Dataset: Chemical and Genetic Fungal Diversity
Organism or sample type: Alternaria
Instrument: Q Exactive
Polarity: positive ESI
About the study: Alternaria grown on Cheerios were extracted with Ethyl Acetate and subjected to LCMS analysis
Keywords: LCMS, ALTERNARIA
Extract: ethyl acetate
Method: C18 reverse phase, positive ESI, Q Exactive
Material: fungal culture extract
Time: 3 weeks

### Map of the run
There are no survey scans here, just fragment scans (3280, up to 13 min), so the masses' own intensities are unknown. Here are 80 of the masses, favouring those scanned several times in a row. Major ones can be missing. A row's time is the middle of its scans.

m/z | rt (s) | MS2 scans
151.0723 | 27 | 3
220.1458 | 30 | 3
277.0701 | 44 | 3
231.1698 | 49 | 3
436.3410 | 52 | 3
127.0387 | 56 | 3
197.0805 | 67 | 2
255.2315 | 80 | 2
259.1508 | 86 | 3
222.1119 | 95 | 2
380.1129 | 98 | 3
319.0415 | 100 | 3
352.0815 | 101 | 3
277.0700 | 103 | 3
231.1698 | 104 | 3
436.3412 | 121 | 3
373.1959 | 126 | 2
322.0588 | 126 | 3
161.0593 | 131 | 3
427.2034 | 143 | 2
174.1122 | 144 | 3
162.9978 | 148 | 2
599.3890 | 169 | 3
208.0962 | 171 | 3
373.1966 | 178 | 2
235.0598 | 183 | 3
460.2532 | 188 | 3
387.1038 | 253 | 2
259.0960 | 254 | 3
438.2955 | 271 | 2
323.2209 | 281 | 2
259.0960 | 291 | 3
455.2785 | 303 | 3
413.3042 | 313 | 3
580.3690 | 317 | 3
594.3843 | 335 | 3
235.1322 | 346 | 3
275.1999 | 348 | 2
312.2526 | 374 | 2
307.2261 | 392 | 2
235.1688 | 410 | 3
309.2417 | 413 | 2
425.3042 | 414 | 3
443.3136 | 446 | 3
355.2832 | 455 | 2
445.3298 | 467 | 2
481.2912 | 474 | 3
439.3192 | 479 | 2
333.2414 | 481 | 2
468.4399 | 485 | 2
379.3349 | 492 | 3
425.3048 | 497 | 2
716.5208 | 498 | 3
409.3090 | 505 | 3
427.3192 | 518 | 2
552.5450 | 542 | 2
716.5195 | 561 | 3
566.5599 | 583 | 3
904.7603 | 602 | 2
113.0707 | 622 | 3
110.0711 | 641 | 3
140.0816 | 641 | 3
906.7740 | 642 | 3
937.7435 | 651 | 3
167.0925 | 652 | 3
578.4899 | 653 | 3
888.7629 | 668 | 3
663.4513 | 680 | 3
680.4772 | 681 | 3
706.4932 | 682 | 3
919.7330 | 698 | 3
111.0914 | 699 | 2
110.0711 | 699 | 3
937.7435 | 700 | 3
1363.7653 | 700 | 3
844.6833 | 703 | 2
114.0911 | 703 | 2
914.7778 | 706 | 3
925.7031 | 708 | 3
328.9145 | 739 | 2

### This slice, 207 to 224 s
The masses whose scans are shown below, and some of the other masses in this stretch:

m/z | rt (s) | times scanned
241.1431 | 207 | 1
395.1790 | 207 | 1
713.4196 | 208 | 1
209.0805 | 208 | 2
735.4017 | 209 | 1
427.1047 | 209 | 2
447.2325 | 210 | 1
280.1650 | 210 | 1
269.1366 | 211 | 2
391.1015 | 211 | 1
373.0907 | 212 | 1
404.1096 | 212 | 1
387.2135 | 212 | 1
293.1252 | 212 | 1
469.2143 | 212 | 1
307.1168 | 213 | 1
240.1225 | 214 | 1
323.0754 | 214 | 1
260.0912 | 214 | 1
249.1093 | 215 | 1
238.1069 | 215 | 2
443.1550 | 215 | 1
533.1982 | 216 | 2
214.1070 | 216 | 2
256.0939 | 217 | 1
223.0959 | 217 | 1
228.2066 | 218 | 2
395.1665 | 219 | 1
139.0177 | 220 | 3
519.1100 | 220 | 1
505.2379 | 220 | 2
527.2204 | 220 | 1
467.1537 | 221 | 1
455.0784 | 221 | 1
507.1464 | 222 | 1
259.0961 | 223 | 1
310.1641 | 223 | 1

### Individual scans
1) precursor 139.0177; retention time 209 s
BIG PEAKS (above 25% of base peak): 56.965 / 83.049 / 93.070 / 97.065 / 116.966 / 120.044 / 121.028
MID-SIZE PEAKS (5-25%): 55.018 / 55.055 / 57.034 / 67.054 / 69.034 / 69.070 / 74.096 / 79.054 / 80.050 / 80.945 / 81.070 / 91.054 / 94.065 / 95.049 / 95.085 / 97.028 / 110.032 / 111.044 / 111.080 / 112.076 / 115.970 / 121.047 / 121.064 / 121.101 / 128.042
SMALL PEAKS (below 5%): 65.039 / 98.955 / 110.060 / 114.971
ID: Small ions: 57.034 C3H5O+, 55.055 C4H7+.

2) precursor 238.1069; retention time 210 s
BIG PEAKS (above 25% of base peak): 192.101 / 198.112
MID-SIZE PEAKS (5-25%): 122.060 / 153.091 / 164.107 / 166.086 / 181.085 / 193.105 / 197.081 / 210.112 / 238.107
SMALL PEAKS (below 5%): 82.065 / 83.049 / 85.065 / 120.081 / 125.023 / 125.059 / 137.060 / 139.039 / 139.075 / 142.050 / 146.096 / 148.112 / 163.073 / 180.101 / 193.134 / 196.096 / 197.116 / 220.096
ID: C12H16NO4+; most likely C12H15NO4 as [M+H]+. No structure assigned.
Peaks:
122.060 C7H8NO+
153.091 C9H13O2+
164.107 C10H14NO+
166.086 C9H12NO2+
181.085 C10H13O3+
192.101 C11H14NO2+
196.096 C10H14NO3+
197.081 C10H13O4+
210.112 C11H16NO3+
238.107 C12H16NO4+ precursor

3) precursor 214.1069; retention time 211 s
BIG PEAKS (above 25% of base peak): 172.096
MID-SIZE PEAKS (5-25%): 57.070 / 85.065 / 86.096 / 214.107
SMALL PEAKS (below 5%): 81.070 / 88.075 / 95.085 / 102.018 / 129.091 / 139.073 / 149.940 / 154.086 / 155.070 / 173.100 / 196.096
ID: The ion is C10H16NO4+.
Peaks:
57.070 C4H9+
85.065 C5H9O+
86.096 C5H12N+
155.070 C8H11O3+
172.096 C8H14NO3+
214.107 C10H16NO4+ precursor

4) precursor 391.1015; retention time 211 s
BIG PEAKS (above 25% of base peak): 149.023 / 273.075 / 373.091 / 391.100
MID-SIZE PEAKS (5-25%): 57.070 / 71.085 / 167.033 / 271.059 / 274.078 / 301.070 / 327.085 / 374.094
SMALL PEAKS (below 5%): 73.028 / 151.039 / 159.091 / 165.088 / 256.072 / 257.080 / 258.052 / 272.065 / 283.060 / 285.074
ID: The ion is C19H19O9+.
Peaks:
57.070 C4H9+
71.085 C5H11+
149.023 C8H5O3+
167.033 C8H7O4+
257.080 C15H13O4+
271.059 C15H11O5+
273.075 C15H13O5+
301.070 C16H13O6+
327.085 C18H15O6+
373.091 C19H17O8+
391.100 C19H19O9+ precursor

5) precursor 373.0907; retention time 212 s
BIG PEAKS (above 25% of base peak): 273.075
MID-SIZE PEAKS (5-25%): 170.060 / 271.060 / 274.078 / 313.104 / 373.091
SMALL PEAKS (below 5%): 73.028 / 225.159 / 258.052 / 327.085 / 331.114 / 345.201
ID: C19H17O8+; most likely C19H16O8 as [M+H]+. No structure assigned.
Peaks:
271.060 C15H11O5+
273.075 C15H13O5+
373.091 C19H17O8+ precursor

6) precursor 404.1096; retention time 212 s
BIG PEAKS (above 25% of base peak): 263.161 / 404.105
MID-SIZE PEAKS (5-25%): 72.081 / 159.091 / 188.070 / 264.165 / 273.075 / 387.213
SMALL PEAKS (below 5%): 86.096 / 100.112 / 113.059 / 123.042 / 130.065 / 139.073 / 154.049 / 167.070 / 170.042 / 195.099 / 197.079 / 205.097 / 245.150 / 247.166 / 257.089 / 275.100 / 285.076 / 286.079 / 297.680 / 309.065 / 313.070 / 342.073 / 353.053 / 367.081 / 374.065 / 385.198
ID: Small ions: 159.091 C10H11N2+, 72.081 C4H10N+.

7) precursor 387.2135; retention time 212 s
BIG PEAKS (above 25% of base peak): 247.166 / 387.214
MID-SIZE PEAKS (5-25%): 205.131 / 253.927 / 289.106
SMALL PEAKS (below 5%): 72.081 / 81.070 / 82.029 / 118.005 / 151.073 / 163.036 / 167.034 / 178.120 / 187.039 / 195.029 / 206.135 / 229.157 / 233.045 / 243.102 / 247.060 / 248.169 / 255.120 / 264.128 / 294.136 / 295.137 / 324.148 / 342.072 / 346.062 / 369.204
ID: Best ion formula, uncertain: C21H32NaO5+.

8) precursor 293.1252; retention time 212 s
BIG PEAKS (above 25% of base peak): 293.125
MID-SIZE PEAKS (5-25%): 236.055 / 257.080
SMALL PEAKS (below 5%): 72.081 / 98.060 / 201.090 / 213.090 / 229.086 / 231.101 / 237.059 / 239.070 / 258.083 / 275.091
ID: [M+Na]+ of C16H18N2O2; best candidate, uncertain: Quinolactacin A, CCC(C)C1N=C(O)c2c1n(C)c1ccccc1c2=O. Class: Quinolines and derivatives.
Peaks:
72.081 C4H10N+
201.090 C13H13O2+
236.055 C12H9N2NaO2+•
293.125 C16H18N2NaO2+ precursor
Chance of each structure for C16H18N2O2 [M+Na]+:
Quinolactacin A, CCC(C)C1N=C(O)c2c1n(C)c1ccccc1c2=O, p=66%
Quinolactacin E, CC(C)CC1NC(=O)c2c1n(C)c1ccccc1c2=O, p=5%
none of these, p=29%

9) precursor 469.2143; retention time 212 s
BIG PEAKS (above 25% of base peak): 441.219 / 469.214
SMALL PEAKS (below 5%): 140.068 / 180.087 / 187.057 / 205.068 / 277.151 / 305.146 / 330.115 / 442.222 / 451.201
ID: Best ion formula, uncertain: C20H34N2NaO9+.
Peaks:
187.057 C6H12NaO5+
205.068 C6H14NaO6+
277.151 C13H22N2NaO3+
305.146 C14H22N2NaO4+
330.115 C12H21NNaO8+
441.219 C19H34N2NaO8+
469.214 C20H34N2NaO9+ precursor

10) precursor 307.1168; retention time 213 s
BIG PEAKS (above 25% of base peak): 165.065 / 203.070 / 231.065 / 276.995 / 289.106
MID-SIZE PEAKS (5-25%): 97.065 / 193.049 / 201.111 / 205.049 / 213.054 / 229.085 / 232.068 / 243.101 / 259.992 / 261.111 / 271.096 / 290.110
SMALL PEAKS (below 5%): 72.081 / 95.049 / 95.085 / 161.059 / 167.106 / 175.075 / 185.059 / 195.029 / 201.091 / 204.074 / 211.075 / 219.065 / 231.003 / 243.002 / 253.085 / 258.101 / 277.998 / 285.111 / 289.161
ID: C16H19O6+; most likely C16H18O6 as [M+H]+. No structure assigned.
Peaks:
97.065 C6H9O+
175.075 C11H11O2+
185.059 C12H9O2+
193.049 C10H9O4+
203.070 C12H11O3+
205.049 C11H9O4+
211.075 C14H11O2+
213.054 C13H9O3+
219.065 C12H11O4+
229.085 C14H13O3+
231.065 C13H11O4+
243.101 C15H15O3+
261.111 C15H17O4+
271.096 C16H15O4+
289.106 C16H17O5+

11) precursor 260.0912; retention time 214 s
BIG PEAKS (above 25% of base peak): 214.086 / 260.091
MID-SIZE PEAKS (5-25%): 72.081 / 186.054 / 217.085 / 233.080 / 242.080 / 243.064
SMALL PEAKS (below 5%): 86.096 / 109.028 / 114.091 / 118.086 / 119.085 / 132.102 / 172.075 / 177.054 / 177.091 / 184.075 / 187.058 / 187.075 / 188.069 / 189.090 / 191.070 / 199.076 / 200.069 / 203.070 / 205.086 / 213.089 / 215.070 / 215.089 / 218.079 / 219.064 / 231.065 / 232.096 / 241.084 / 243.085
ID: C14H14NO4+; most likely C14H13NO4 as [M+H]+. No structure assigned.
Peaks:
172.075 C11H10NO+
177.091 C11H13O2+
186.054 C11H8NO2+
187.075 C12H11O2+
191.070 C11H11O3+
203.070 C12H11O3+
205.086 C12H13O3+
214.086 C13H12NO2+
215.070 C13H11O3+
217.085 C13H13O3+
219.064 C12H11O4+
231.065 C13H11O4+
232.096 C13H14NO3+
233.080 C13H13O4+
242.080 C14H12NO3+
243.064 C14H11O4+
260.091 C14H14NO4+ precursor

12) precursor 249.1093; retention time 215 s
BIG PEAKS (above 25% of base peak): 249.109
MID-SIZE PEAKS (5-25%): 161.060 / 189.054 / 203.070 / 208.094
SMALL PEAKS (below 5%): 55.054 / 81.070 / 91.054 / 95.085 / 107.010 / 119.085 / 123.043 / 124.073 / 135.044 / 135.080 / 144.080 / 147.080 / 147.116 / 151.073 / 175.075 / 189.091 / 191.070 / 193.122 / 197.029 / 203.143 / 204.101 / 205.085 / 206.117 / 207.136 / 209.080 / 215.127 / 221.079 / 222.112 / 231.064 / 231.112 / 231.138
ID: The ion is C12H18NaO4+. This ion alone may not settle the call.

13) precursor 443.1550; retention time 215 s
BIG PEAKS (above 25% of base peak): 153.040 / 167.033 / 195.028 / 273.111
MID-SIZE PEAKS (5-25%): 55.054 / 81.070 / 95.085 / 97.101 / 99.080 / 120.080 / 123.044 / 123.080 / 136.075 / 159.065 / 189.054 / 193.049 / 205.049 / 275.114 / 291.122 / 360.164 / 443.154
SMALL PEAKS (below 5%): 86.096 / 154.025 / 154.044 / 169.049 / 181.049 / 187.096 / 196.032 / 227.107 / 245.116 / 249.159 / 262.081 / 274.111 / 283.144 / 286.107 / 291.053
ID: Formula candidates: C21H23N4O7+ 0.59. If right, neutral C21H22N4O7, [M+H]+. Under C21H23N4O7+: assigned product ions: 291.122 C16H19O5+, 283.144 C17H19N2O2+, 273.111 C16H17O4+, 205.049 C11H9O4+, 195.028 C9H7O5+, 193.049 C10H9O4+, 189.054 C11H9O3+, 181.049 C9H9O4+, 169.049 C8H9O4+, 167.033 C8H7O4+, 159.065 C7H11O4+, 153.040 C5H5N4O2+, 136.075 C8H10NO+, 123.080 C8H11O+, 123.044 C7H7O2+, 120.080 C8H10N+, 99.080 C6H11O+, 97.101 C7H13+, 95.085 C7H11+, 81.070 C6H9+, 55.054 C4H7+.

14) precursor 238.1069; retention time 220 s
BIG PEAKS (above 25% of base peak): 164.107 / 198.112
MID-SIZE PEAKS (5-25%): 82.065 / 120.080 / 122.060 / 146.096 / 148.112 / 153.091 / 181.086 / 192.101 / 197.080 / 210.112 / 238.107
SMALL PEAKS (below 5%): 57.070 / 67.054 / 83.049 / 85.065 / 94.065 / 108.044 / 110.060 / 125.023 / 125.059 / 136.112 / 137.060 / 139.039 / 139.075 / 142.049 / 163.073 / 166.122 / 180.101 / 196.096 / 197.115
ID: The ion is C12H16NO4+.
Peaks:
82.065 C5H8N+
85.065 C5H9O+
108.044 C6H6NO+
120.080 C8H10N+
122.060 C7H8NO+
146.096 C10H12N+
148.112 C10H14N+
153.091 C9H13O2+
164.107 C10H14NO+
181.086 C10H13O3+
192.101 C11H14NO2+
196.096 C10H14NO3+
197.080 C10H13O4+
210.112 C11H16NO3+
238.107 C12H16NO4+ precursor
Chance of each structure for C12H15NO4 [M+H]+:
CC1OC(=O)C(n2c(C=O)ccc2CO)C1C, p=10%
none of these, p=90%

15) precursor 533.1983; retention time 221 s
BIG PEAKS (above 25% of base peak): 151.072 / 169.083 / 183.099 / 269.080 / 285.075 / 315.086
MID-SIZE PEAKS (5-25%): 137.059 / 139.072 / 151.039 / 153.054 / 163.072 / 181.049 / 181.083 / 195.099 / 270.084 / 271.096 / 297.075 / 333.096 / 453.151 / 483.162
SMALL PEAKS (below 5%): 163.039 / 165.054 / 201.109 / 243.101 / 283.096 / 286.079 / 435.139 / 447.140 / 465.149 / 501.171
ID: Small ions: 153.054 C8H9O3+. Formula candidates: C25H34NaO11+ 0.31.

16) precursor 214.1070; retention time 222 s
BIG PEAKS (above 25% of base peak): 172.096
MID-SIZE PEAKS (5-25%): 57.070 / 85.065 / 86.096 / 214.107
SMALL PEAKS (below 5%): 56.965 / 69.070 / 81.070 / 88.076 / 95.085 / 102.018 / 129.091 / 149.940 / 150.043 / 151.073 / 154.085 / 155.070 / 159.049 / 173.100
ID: The ion is C10H16NO4+.
Peaks:
57.070 C4H9+
85.065 C5H9O+
86.096 C5H12N+
155.070 C8H11O3+
172.096 C8H14NO3+
214.107 C10H16NO4+ precursor

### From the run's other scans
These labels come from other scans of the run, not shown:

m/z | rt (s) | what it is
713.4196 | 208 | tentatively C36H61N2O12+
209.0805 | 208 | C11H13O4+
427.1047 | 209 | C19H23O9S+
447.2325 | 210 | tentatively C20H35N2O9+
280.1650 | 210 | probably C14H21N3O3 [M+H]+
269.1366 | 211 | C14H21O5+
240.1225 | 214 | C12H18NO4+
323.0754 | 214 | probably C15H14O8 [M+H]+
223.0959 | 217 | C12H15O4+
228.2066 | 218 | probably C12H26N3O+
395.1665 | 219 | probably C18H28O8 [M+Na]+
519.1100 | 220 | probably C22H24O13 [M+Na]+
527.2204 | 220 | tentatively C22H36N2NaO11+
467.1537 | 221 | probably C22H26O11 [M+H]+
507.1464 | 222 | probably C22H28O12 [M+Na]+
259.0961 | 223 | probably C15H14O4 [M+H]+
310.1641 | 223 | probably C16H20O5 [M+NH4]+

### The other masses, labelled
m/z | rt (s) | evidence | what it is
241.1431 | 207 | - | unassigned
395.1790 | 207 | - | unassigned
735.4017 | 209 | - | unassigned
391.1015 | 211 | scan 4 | C19H19O9+
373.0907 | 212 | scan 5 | probably C19H16O8 [M+H]+
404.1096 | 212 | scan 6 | unassigned
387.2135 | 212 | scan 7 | tentatively C21H32NaO5+
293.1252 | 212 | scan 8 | tentatively Quinolactacin A, C16H18N2O2 [M+Na]+
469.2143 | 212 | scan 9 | tentatively C20H34N2NaO9+
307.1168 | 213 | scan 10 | probably C16H18O6 [M+H]+
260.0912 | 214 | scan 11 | probably C14H13NO4 [M+H]+
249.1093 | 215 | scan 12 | probably C12H18NaO4+
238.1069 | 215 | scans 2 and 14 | probably C12H15NO4 [M+H]+
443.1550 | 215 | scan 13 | unassigned
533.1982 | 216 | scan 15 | unassigned
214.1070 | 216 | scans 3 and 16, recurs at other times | C10H16NO4+ (perhaps background, or a peak's tail)
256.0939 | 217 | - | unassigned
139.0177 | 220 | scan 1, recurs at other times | unassigned (perhaps background, or a peak's tail)
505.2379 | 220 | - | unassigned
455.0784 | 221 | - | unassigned